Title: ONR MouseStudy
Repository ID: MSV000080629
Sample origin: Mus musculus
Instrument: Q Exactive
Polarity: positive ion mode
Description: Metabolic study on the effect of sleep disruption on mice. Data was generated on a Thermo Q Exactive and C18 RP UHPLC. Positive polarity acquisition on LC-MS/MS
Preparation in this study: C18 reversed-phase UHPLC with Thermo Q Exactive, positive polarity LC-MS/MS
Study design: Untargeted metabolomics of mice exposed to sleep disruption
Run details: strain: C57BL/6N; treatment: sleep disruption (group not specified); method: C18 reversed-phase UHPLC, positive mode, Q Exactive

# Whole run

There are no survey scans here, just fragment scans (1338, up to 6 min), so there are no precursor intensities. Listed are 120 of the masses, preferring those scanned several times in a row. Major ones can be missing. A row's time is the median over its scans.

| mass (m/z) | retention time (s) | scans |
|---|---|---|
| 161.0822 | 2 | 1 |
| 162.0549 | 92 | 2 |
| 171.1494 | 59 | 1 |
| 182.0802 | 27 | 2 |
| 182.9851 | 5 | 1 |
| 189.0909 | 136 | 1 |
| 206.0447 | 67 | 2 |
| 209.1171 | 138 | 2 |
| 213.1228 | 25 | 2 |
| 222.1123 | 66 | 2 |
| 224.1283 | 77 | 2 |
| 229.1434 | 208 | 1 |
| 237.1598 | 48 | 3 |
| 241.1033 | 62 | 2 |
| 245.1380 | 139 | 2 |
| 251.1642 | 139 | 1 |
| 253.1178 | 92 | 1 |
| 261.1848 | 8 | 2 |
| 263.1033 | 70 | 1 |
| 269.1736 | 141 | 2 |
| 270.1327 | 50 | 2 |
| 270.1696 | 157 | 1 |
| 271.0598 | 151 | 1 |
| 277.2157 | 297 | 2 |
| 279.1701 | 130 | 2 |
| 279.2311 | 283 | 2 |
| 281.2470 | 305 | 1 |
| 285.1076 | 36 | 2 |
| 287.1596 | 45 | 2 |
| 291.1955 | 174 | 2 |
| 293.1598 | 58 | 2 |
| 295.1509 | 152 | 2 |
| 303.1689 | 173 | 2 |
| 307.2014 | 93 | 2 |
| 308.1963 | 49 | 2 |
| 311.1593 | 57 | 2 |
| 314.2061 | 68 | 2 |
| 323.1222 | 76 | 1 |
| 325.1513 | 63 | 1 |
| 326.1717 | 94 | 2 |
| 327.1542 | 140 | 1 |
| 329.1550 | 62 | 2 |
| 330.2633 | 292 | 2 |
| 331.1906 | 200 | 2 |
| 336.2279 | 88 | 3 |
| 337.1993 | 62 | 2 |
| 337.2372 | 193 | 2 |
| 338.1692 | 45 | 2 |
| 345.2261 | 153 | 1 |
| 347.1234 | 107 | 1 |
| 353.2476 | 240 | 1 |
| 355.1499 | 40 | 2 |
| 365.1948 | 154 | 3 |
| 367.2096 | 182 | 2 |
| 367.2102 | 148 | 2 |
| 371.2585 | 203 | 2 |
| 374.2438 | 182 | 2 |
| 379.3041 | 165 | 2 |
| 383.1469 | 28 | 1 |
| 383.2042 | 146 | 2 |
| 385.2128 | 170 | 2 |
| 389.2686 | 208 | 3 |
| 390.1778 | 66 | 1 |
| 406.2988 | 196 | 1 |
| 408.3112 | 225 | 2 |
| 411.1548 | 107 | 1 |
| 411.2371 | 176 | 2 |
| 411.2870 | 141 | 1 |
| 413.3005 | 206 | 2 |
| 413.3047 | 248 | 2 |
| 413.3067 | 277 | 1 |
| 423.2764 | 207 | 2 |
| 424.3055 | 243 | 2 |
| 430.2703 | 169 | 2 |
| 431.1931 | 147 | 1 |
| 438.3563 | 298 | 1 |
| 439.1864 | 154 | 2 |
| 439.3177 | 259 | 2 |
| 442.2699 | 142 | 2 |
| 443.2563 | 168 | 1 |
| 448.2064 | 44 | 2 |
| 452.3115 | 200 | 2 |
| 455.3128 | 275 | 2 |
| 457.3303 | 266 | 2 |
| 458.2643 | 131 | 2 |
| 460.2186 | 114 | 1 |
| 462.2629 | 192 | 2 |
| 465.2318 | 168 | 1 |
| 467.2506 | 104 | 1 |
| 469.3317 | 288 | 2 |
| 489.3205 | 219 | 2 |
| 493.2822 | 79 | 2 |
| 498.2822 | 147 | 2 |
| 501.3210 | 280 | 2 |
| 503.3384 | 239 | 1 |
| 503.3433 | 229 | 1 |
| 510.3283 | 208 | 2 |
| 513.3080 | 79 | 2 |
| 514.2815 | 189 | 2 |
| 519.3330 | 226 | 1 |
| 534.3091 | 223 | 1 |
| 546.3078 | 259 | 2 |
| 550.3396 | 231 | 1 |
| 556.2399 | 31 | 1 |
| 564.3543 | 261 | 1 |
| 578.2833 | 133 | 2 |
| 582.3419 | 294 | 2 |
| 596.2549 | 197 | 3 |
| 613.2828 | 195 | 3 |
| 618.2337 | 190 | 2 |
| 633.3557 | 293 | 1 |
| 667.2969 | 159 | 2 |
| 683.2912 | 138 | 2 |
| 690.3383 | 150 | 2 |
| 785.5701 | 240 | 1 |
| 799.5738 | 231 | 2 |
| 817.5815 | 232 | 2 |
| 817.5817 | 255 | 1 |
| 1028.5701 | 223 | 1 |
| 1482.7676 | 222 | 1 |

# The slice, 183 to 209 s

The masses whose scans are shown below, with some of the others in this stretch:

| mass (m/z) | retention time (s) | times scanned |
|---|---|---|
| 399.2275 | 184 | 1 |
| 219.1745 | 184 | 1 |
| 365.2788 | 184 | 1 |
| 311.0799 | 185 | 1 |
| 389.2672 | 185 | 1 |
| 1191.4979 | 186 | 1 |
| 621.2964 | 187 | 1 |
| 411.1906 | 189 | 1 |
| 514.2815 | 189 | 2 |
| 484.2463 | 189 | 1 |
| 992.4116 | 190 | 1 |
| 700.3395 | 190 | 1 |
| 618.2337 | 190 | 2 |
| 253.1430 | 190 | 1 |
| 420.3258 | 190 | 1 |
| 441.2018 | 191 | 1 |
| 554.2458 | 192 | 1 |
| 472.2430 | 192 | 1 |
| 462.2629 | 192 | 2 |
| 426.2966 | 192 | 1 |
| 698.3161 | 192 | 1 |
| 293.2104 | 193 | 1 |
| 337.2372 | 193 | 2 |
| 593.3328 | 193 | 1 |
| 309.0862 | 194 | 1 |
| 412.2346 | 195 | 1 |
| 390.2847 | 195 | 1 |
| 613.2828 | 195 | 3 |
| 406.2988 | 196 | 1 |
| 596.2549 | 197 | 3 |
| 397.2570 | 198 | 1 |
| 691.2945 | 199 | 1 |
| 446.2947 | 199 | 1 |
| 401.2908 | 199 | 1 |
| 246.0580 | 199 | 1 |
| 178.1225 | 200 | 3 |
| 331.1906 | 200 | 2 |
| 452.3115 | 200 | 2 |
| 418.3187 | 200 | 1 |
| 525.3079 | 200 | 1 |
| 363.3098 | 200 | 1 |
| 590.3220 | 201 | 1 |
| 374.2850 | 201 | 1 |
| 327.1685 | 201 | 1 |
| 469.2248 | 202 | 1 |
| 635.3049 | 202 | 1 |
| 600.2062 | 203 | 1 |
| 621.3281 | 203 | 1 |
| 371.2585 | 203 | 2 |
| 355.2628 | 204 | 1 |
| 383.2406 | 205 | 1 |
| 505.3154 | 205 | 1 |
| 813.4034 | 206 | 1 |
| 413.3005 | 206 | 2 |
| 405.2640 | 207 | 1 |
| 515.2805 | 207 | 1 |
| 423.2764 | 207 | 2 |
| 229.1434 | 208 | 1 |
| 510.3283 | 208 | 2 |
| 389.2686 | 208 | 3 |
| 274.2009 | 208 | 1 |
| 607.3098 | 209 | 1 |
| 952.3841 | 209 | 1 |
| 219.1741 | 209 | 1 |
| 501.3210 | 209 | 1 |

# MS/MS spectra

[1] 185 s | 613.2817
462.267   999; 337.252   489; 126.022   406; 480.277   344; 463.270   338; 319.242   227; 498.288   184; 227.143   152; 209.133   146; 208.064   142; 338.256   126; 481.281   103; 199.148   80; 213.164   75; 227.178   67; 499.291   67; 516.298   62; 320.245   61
[M+NH4]+ of C26H45NO10S2; a weak lead is 3-Sulfocholyltaurine, CC(CCC(=O)NCCS(=O)(=O)O)C1CCC2C3C(O)CC4CC(OS(=O)(=O)O)CCC4(C)C3CC(O)C12C or something close to it. Class: Steroids and steroid derivatives.
Peak formulas, by exact mass:
  126.022 C2H8NO3S+
  199.148 C15H19+
  208.064 C7H14NO4S+
  213.164 C16H21+
  227.143 C16H19O+
  227.178 C17H23+
  462.267 C22H40NO9+
  480.277 C22H42NO10+
  516.298 C26H46NO7S+
Candidates for C26H45NO10S2 [M+NH4]+, with the chance of each:
  3-Sulfocholyltaurine, CC(CCC(=O)NCCS(=O)(=O)O)C1CCC2C3C(O)CC4CC(OS(=O)(=O)O)CCC4(C)C3CC(O)C12C (0.28)
  CC(CCC(=O)NCCS(=O)(=O)O)C1CCC2C3C(OS(=O)(=O)O)CC4CC(O)CCC4(C)C3CC(O)C12C (0.14)
  CC(CCC(=O)NCCS(=O)(=O)O)C1CCC2C3C(O)CC4CC(O)CCC4(C)C3CC(OS(=O)(=O)O)C12C (in silico) (0.03)
  something else (0.55)

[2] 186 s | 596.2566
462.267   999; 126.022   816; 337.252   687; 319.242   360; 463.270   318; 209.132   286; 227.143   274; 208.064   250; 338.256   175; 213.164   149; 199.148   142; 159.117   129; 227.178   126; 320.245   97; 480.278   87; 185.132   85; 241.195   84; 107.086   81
Elutes with scan 1, and together they fit one molecule, C26H45NO10S2, as [M+NH4]+ there and [M+H]+ here. [M+H]+ of C26H45NO10S2; a weak lead is 3-Sulfocholyltaurine, CC(CCC(=O)NCCS(=O)(=O)O)C1CCC2C3C(O)CC4CC(OS(=O)(=O)O)CCC4(C)C3CC(O)C12C or something close to it. Class: Steroids and steroid derivatives.
Peak formulas, by exact mass:
  107.086 C8H11+
  126.022 C2H8NO3S+
  159.117 C12H15+
  185.132 C14H17+
  199.148 C15H19+
  208.064 C7H14NO4S+
  209.132 C16H17+
  213.164 C16H21+
  227.143 C16H19O+
  227.178 C17H23+
  241.195 C18H25+
  319.242 C24H31+
  337.252 C24H33O+
  462.267 C22H40NO9+
  480.278 C22H42NO10+
Candidates for C26H45NO10S2 [M+H]+, with the chance of each:
  3-Sulfocholyltaurine, CC(CCC(=O)NCCS(=O)(=O)O)C1CCC2C3C(O)CC4CC(OS(=O)(=O)O)CCC4(C)C3CC(O)C12C (0.40)
  CC(CCC(=O)NCCS(=O)(=O)O)C1CCC2C3C(OS(=O)(=O)O)CC4CC(O)CCC4(C)C3CC(O)C12C (0.13)
  CC(CCC(=O)NCCS(=O)(=O)O)C1CCC2C3C(OS(=O)(=O)O)C(O)C4CC(O)CCC4(C)C3CCC12C (0.06)
  something else (0.41)

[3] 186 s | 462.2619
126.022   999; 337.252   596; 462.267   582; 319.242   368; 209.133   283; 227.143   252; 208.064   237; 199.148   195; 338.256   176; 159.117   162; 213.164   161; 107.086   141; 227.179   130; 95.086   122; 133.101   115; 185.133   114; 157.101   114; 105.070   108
By mass alone: 159.117 C12H15+, 157.101 C12H13+, 107.086 C8H11+, 105.070 C8H9+, 95.086 C7H11+. Formula: undetermined. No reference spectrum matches.

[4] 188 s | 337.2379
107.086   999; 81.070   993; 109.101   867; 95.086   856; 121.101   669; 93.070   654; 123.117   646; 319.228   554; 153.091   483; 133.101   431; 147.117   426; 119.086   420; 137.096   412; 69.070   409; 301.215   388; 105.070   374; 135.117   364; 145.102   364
Precursor loses H2O to 319.228. By mass alone: 147.117 C11H15+, 145.102 C11H13+, 137.096 C9H13O+, 135.117 C10H15+, 123.117 C9H15+, 119.086 C9H11+, 109.101 C8H13+, 107.086 C8H11+, 105.070 C8H9+, 95.086 C7H11+, 93.070 C7H9+, 81.070 C6H9+, 69.070 C5H9+. Formula: undetermined. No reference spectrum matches.

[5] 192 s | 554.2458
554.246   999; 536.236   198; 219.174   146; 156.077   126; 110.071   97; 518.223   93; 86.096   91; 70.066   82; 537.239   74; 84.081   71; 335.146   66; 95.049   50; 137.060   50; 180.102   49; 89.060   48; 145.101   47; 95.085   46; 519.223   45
Precursor loses H2O to 536.236, 2 H2O to 518.223. By mass alone: 145.101 C11H13+, 95.085 C7H11+, 89.060 C4H9O2+, 86.096 C5H12N+, 84.081 C5H10N+, 70.066 C4H8N+. Tentative formulas, best first: C27H37N3NaO8+ 0.21. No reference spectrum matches.

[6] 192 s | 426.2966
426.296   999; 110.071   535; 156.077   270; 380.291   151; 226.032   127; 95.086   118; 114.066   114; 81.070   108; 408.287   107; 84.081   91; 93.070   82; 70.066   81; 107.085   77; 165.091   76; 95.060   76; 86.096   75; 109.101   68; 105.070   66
Precursor loses H2O to 408.287, CH2O2 to 380.291. Tentative formulas, best first: C22H40N3O5+ 0.88. Top candidate: [M+H]+ of C22H39N3O5. If C22H40N3O5+: assigned product ions: 408.287 C22H38N3O4+, 380.291 C21H38N3O3+, 165.091 C10H13O2+, 156.077 C6H10N3O2+, 114.066 C4H8N3O+, 110.071 C5H8N3+, 109.101 C8H13+, 107.085 C8H11+, 105.070 C8H9+, 95.086 C7H11+, 95.060 C5H7N2+, 93.070 C7H9+, 86.096 C5H12N+, 84.081 C5H10N+, 81.070 C6H9+, 70.066 C4H8N+. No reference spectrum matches. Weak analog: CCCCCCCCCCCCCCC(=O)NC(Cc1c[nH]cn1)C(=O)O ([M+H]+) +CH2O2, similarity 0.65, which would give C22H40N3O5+.

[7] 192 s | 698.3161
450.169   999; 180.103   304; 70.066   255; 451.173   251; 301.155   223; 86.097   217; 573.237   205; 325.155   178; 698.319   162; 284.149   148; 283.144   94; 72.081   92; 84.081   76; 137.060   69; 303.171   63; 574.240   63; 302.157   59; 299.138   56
By mass alone: 86.097 C5H12N+, 84.081 C5H10N+, 72.081 C4H10N+, 70.066 C4H8N+. Formula: undetermined. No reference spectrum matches.

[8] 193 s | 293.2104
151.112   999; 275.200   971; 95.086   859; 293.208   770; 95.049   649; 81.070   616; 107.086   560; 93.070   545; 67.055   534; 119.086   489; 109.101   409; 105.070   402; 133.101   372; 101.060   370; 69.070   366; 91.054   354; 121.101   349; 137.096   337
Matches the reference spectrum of FA 18:3;O2: C18H30O4, ion [M+H-H2O]+. The places of the oxygens and of any double bond are not determined. Compound class: fatty acid.
Peak formulas, by exact mass:
  67.055 C5H7+
  69.070 C5H9+
  81.070 C6H9+
  91.054 C7H7+
  93.070 C7H9+
  95.049 C6H7O+
  95.086 C7H11+
  105.070 C8H9+
  107.086 C8H11+
  109.101 C8H13+
  119.086 C9H11+
  137.096 C9H13O+
  151.112 C10H15O+
  275.200 C18H27O2+
  293.208 C18H29O3+ (precursor)

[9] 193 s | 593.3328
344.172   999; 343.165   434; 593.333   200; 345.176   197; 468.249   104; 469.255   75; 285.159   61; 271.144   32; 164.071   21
Likely formula C33H44N4O6 ([M+H]+, ion C33H45N4O6+). Class: Tetrapyrroles and derivatives.
Peak formulas, by exact mass:
  285.159 C17H21N2O2+
  343.165 C19H23N2O4+
  344.172 C19H24N2O4+•
  468.249 C26H34N3O5+
  593.333 C33H45N4O6+ (precursor)
Candidates for C33H44N4O6 [M+H]+, with the chance of each:
  CCC1=C(C)C(Cc2[nH]c(C=C3N=C(CC4NC(=O)C(C)C4CC)C(C)=C3CCC(=O)O)c(CCC(=O)O)c2C)NC1=O (in silico) (0.16)
  something else (0.84)

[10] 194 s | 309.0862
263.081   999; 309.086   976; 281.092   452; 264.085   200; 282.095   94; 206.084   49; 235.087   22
Likely Flazin, O=C(O)c1cc2c([nH]c3ccccc32)c(-c2ccc(CO)o2)n1 (C17H12N2O4, [M+H]+).
Peak formulas, by exact mass:
  263.081 C16H11N2O2+
  281.092 C16H13N2O3+
  309.086 C17H13N2O4+ (precursor)
Candidates for C17H12N2O4 [M+H]+, with the chance of each:
  Flazin, O=C(O)c1cc2c([nH]c3ccccc32)c(-c2ccc(CO)o2)n1 (0.75)
  something else (0.25)

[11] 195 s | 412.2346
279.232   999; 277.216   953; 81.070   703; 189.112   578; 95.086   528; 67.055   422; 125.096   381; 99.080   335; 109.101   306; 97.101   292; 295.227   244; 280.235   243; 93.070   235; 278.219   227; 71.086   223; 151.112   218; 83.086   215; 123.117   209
Likely formula C18H34O7S ([M+NH4]+, ion C18H38NO7S+).
Peak formulas, by exact mass:
  67.055 C5H7+
  71.086 C5H11+
  81.070 C6H9+
  83.086 C6H11+
  93.070 C7H9+
  95.086 C7H11+
  97.101 C7H13+
  99.080 C6H11O+
  109.101 C8H13+
  123.117 C9H15+
  125.096 C8H13O+
  151.112 C10H15O+
  189.112 C9H17O4+

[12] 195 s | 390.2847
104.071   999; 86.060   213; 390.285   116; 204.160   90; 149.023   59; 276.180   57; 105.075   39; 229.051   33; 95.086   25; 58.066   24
Best ion formula, uncertain: C20H40NO6+. This spectrum alone may not be enough to confirm it.
Peak formulas, by exact mass:
  149.023 C8H5O3+
  204.160 C10H22NO3+
  276.180 C13H26NO5+
  390.285 C20H40NO6+ (precursor)

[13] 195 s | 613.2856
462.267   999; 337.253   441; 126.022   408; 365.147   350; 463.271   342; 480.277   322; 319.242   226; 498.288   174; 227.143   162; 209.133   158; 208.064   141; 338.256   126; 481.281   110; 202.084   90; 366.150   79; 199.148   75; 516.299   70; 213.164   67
[M+NH4]+ of C26H45NO10S2; a weak lead is 3-Sulfocholyltaurine, CC(CCC(=O)NCCS(=O)(=O)O)C1CCC2C3C(O)CC4CC(OS(=O)(=O)O)CCC4(C)C3CC(O)C12C or something close to it. Class: Steroids and steroid derivatives. A better scan would help confirm this.
Peak formulas, by exact mass:
  126.022 C2H8NO3S+
  199.148 C15H19+
  208.064 C7H14NO4S+
  213.164 C16H21+
  227.143 C16H19O+
  365.147 C16H29O5S2+
  462.267 C22H40NO9+
  480.277 C22H42NO10+
  516.299 C26H46NO7S+
Candidates for C26H45NO10S2 [M+NH4]+, with the chance of each:
  3-Sulfocholyltaurine, CC(CCC(=O)NCCS(=O)(=O)O)C1CCC2C3C(O)CC4CC(OS(=O)(=O)O)CCC4(C)C3CC(O)C12C (0.22)
  CC(CCC(=O)NCCS(=O)(=O)O)C1CCC2C3C(OS(=O)(=O)O)CC4CC(O)CCC4(C)C3CC(O)C12C (0.11)
  something else (0.67)

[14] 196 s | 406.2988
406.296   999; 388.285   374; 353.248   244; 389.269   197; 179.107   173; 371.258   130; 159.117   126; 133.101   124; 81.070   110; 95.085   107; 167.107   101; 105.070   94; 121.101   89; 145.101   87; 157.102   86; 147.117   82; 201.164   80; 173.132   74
By mass alone: 173.132 C13H17+, 159.117 C12H15+, 157.102 C12H13+, 147.117 C11H15+, 145.101 C11H13+, 105.070 C8H9+, 95.085 C7H11+, 81.070 C6H9+. Formula: undetermined. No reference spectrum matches.

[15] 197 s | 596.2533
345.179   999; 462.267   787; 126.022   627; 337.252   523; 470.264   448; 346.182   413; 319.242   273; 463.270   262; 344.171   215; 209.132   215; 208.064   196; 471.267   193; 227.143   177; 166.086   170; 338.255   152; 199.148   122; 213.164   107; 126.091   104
Comes out with scan 1, and together they fit one molecule, C26H45NO10S2, as [M+NH4]+ there and [M+H]+ here. [M+H]+ of C26H45NO10S2; a weak lead is 3-Sulfocholyltaurine, CC(CCC(=O)NCCS(=O)(=O)O)C1CCC2C3C(O)CC4CC(OS(=O)(=O)O)CCC4(C)C3CC(O)C12C or something close to it. Class: Steroids and steroid derivatives.
Peak formulas, by exact mass:
  126.022 C2H8NO3S+
  126.091 C7H12NO+
  166.086 C9H12NO2+
  199.148 C15H19+
  208.064 C7H14NO4S+
  209.132 C16H17+
  213.164 C16H21+
  227.143 C16H19O+
  319.242 C24H31+
  337.252 C24H33O+
  462.267 C22H40NO9+
Candidates for C26H45NO10S2 [M+H]+, with the chance of each:
  3-Sulfocholyltaurine, CC(CCC(=O)NCCS(=O)(=O)O)C1CCC2C3C(O)CC4CC(OS(=O)(=O)O)CCC4(C)C3CC(O)C12C (0.14)
  CC(CCC(=O)NCCS(=O)(=O)O)C1CCC2C3C(OS(=O)(=O)O)CC4CC(O)CCC4(C)C3CC(O)C12C (0.06)
  CC(CCC(=O)NCCS(=O)(=O)O)C1CCC2C3C(OS(=O)(=O)O)C(O)C4CC(O)CCC4(C)C3CCC12C (0.03)
  something else (0.77)

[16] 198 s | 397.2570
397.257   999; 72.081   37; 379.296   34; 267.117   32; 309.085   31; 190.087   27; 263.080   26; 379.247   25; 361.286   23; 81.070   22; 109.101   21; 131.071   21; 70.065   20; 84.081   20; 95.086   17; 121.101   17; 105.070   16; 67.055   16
Precursor loses H2O to 379.247. By mass alone: 131.071 C6H11O3+, 109.101 C8H13+, 105.070 C8H9+, 95.086 C7H11+, 84.081 C5H10N+, 81.070 C6H9+, 72.081 C4H10N+, 70.065 C4H8N+, 67.055 C5H7+. Formula: undetermined. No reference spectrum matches.

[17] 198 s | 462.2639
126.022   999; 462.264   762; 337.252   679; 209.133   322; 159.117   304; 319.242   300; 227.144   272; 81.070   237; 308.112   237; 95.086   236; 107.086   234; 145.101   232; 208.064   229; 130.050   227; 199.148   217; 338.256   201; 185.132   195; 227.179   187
Best ion formula, uncertain: C26H40NO4S+.
Peak formulas, by exact mass:
  81.070 C6H9+
  95.086 C7H11+
  107.086 C8H11+
  126.022 C2H8NO3S+
  130.050 C5H8NO3+
  145.101 C11H13+
  159.117 C12H15+
  185.132 C14H17+
  199.148 C15H19+
  208.064 C7H14NO4S+
  209.133 C16H17+
  227.144 C16H19O+
  227.179 C17H23+
  319.242 C24H31+
  337.252 C24H33O+
  462.264 C26H40NO4S+ (precursor)

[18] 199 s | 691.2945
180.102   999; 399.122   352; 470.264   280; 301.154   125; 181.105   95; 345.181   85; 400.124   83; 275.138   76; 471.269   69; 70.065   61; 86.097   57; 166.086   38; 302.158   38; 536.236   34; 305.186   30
By mass alone: 86.097 C5H12N+, 70.065 C4H8N+. Formula: undetermined. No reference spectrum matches.

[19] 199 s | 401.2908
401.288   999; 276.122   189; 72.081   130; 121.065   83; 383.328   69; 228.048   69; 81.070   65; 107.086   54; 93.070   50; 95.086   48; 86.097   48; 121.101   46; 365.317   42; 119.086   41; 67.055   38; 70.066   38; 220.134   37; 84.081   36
By mass alone: 119.086 C9H11+, 107.086 C8H11+, 95.086 C7H11+, 93.070 C7H9+, 86.097 C5H12N+, 84.081 C5H10N+, 81.070 C6H9+, 72.081 C4H10N+, 70.066 C4H8N+, 67.055 C5H7+. Formula: undetermined. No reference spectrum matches.

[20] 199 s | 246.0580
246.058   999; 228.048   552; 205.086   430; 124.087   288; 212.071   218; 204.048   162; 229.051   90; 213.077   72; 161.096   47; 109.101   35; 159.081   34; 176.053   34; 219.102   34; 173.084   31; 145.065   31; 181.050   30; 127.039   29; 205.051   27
Likely formula C13H11NO2S ([M+H]+, ion C13H12NO2S+).
Peak formulas, by exact mass:
  145.065 C10H9O+
  159.081 C11H11O+
  176.053 C10H10NS+
  204.048 C11H10NOS+
  212.071 C13H10NO2+
  213.077 C13H11NO2+•
  228.048 C13H10NOS+
  246.058 C13H12NO2S+ (precursor)

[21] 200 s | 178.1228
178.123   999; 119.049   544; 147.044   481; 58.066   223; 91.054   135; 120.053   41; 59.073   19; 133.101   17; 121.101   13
Likely formula C11H16NO ([M]+, ion C11H16NO+).
Peak formulas, by exact mass:
  58.066 C3H8N+
  91.054 C7H7+
  119.049 C8H7O+
  178.123 C11H16NO+ (precursor)
Candidates for C11H16NO [M]+, with the chance of each:
  (2-formylphenyl)methyl-trimethylazanium, C[N+](C)(C)Cc1ccccc1C=O (0.31)
  trimethyl(phenacyl)azanium, C[N+](C)(C)CC(=O)c1ccccc1 (0.18)
  (3-formylphenyl)methyl-trimethylazanium, C[N+](C)(C)Cc1cccc(C=O)c1 (0.11)
  something else (0.40)

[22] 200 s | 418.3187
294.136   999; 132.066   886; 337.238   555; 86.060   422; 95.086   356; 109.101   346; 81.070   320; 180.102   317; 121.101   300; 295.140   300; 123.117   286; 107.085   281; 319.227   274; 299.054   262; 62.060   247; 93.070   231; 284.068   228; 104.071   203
By mass alone: 132.066 C5H10NO3+, 123.117 C9H15+, 109.101 C8H13+, 107.085 C8H11+, 104.071 C4H10NO2+, 95.086 C7H11+, 93.070 C7H9+, 86.060 C4H8NO+, 81.070 C6H9+, 62.060 C2H8NO+. Formula: undetermined. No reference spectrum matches.

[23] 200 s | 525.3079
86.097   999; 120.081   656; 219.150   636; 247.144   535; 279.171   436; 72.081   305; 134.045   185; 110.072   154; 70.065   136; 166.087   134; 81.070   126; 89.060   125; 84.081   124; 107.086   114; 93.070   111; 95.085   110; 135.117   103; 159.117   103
Likely formula C29H40N4O5 ([M+H]+, ion C29H41N4O5+).
Peak formulas, by exact mass:
  70.065 C4H8N+
  72.081 C4H10N+
  81.070 C6H9+
  84.081 C5H10N+
  86.097 C5H12N+
  93.070 C7H9+
  95.085 C7H11+
  107.086 C8H11+
  110.072 C5H8N3+
  120.081 C8H10N+
  134.045 C4H8NO4+
  135.117 C10H15+
  159.117 C12H15+
  166.087 C9H12NO2+
  219.150 C13H19N2O+
  247.144 C14H19N2O2+
  279.171 C15H23N2O3+

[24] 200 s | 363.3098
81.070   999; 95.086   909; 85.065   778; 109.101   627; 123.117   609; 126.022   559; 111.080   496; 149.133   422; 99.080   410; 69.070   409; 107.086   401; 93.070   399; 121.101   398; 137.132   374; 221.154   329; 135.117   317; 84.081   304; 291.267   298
By mass alone: 149.133 C11H17+, 137.132 C10H17+, 135.117 C10H15+, 123.117 C9H15+, 109.101 C8H13+, 107.086 C8H11+, 95.086 C7H11+, 93.070 C7H9+, 84.081 C5H10N+, 81.070 C6H9+, 69.070 C5H9+. Formula: undetermined. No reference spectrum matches.

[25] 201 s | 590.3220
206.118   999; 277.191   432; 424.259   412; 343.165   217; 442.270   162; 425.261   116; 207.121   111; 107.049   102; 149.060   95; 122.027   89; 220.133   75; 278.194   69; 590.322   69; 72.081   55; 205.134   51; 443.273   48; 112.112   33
Tentatively the lipid LPC 22:6 (C30H50NO7P, [M+Na]+). This spectrum alone may not be enough to confirm it.
Peak formulas, by exact mass:
  72.081 C4H10N+
  107.049 C7H7O+
  149.060 C9H9O2+
  206.118 C12H16NO2+
  220.133 C13H18NO2+
  590.322 C30H50NNaO7P+ (precursor)

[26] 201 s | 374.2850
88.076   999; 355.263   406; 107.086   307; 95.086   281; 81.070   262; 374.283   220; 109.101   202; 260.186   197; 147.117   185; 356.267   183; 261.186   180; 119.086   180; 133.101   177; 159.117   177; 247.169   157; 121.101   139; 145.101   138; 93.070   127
By mass alone: 159.117 C12H15+, 147.117 C11H15+, 145.101 C11H13+, 119.086 C9H11+, 109.101 C8H13+, 107.086 C8H11+, 95.086 C7H11+, 93.070 C7H9+, 88.076 C4H10NO+, 81.070 C6H9+. Formula: undetermined. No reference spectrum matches.

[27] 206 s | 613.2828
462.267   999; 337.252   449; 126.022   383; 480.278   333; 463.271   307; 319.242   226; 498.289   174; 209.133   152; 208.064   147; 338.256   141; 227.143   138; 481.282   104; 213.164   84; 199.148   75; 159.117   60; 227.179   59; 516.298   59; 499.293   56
[M+NH4]+ of C26H45NO10S2; a weak lead is 3-Sulfocholyltaurine, CC(CCC(=O)NCCS(=O)(=O)O)C1CCC2C3C(O)CC4CC(OS(=O)(=O)O)CCC4(C)C3CC(O)C12C or something close to it. Class: Steroids and steroid derivatives.
Peak formulas, by exact mass:
  126.022 C2H8NO3S+
  159.117 C12H15+
  199.148 C15H19+
  208.064 C7H14NO4S+
  213.164 C16H21+
  227.143 C16H19O+
  227.179 C17H23+
  462.267 C22H40NO9+
  480.278 C22H42NO10+
  498.289 C23H48NO6S2+
  516.298 C26H46NO7S+
Candidates for C26H45NO10S2 [M+NH4]+, with the chance of each:
  3-Sulfocholyltaurine, CC(CCC(=O)NCCS(=O)(=O)O)C1CCC2C3C(O)CC4CC(OS(=O)(=O)O)CCC4(C)C3CC(O)C12C (0.28)
  CC(CCC(=O)NCCS(=O)(=O)O)C1CCC2C3C(OS(=O)(=O)O)CC4CC(O)CCC4(C)C3CC(O)C12C (0.14)
  CC(CCC(=O)NCCS(=O)(=O)O)C1CCC2C3C(O)CC4CC(O)CCC4(C)C3CC(OS(=O)(=O)O)C12C (in silico) (0.03)
  something else (0.55)

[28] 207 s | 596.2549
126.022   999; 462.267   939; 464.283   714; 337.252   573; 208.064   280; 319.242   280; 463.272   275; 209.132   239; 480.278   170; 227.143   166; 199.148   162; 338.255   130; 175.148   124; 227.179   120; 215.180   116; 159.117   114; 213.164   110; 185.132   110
This mass peaks at the same time as that of scan 1, and the two masses fit one molecule, C26H45NO10S2, as [M+NH4]+ there and [M+H]+ here. [M+H]+ of C26H45NO10S2; a weak lead is 3-Sulfocholyltaurine, CC(CCC(=O)NCCS(=O)(=O)O)C1CCC2C3C(O)CC4CC(OS(=O)(=O)O)CCC4(C)C3CC(O)C12C or something close to it. Class: Steroids and steroid derivatives.
Peak formulas, by exact mass:
  126.022 C2H8NO3S+
  159.117 C12H15+
  175.148 C13H19+
  185.132 C14H17+
  199.148 C15H19+
  208.064 C7H14NO4S+
  209.132 C16H17+
  213.164 C16H21+
  215.180 C16H23+
  227.143 C16H19O+
  227.179 C17H23+
  319.242 C24H31+
  337.252 C24H33O+
  464.283 C22H42NO9+
  480.278 C22H42NO10+
Candidates for C26H45NO10S2 [M+H]+, with the chance of each:
  3-Sulfocholyltaurine, CC(CCC(=O)NCCS(=O)(=O)O)C1CCC2C3C(O)CC4CC(OS(=O)(=O)O)CCC4(C)C3CC(O)C12C (0.17)
  CC(CCC(=O)NCCS(=O)(=O)O)C1CCC2C3C(OS(=O)(=O)O)CC4CC(O)CCC4(C)C3CC(O)C12C (0.09)
  CC(CCC(=O)NCCS(=O)(=O)O)C1CCC2C3C(OS(=O)(=O)O)C(O)C4CC(O)CCC4(C)C3CCC12C (0.05)
  something else (0.69)

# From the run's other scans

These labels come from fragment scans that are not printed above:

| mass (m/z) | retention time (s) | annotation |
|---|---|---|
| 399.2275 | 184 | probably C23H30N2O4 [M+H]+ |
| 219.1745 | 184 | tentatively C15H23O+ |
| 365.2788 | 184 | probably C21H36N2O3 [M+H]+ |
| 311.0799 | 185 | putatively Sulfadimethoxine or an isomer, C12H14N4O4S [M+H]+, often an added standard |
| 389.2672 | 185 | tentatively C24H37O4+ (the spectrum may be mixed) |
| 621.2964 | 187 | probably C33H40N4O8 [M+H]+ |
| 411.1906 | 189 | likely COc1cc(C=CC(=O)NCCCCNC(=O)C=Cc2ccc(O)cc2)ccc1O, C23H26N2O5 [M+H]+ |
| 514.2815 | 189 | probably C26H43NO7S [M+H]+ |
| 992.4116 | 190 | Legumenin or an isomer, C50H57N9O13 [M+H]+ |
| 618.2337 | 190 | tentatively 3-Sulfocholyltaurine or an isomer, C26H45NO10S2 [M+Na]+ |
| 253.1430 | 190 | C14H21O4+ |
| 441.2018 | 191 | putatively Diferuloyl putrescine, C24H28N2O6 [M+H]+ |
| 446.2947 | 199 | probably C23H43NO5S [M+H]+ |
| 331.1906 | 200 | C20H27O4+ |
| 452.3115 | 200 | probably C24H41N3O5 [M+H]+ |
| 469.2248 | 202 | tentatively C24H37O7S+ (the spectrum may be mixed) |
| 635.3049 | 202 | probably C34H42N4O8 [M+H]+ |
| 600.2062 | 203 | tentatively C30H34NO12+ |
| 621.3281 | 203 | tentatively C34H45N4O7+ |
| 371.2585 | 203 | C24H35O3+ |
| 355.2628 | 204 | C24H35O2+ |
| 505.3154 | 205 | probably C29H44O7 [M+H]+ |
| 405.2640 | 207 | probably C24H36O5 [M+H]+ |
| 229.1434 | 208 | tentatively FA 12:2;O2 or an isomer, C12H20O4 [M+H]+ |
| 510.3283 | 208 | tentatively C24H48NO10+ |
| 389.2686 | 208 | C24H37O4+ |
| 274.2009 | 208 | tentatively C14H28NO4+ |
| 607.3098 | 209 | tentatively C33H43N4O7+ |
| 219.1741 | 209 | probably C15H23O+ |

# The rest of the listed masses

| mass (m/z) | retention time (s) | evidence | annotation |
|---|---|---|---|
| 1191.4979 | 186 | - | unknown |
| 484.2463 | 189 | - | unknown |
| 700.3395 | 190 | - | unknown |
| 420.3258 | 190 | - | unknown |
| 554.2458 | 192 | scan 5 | unknown |
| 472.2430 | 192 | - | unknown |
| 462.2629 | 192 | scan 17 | tentatively C26H40NO4S+ |
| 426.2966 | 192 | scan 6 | unknown |
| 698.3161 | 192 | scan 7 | unknown |
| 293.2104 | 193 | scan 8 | putatively FA 18:3;O2, C18H30O4 [M+H-H2O]+ |
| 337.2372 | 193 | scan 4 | unknown |
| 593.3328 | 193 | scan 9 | probably C33H44N4O6 [M+H]+ |
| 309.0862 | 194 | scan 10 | likely Flazin, C17H12N2O4 [M+H]+ |
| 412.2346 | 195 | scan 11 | probably C18H34O7S [M+NH4]+ |
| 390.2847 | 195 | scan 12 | tentatively C20H40NO6+ |
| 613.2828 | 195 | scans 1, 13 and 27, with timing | probably [M+NH4]+ of the molecule that gives 596.2549 (tentatively 3-Sulfocholyltaurine or an isomer) |
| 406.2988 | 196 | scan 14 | unknown |
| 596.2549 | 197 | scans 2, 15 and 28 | tentatively 3-Sulfocholyltaurine or an isomer, C26H45NO10S2 [M+H]+ |
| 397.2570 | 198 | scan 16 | unknown |
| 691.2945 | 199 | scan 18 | unknown |
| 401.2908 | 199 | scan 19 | unknown |
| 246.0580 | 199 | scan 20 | probably C13H11NO2S [M+H]+ |
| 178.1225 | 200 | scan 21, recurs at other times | probably C11H16NO [M]+ (perhaps background, or a peak's tail) |
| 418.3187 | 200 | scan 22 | unknown |
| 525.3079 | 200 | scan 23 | probably C29H40N4O5 [M+H]+ |
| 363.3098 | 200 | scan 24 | unknown |
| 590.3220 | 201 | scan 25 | tentatively LPC 22:6, C30H50NO7P [M+Na]+ |
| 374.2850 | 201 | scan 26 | unknown |
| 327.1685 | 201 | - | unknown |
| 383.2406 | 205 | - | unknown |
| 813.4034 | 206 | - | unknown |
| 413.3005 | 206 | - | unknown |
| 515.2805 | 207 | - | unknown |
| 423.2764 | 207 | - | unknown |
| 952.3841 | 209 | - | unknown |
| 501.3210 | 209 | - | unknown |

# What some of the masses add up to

- At 197 s, 2 masses probably come from one molecule, tentatively 3-Sulfocholyltaurine or an isomer (C26H45NO10S2): 596.2549 [M+H]+ and 613.2828 [M+NH4]+.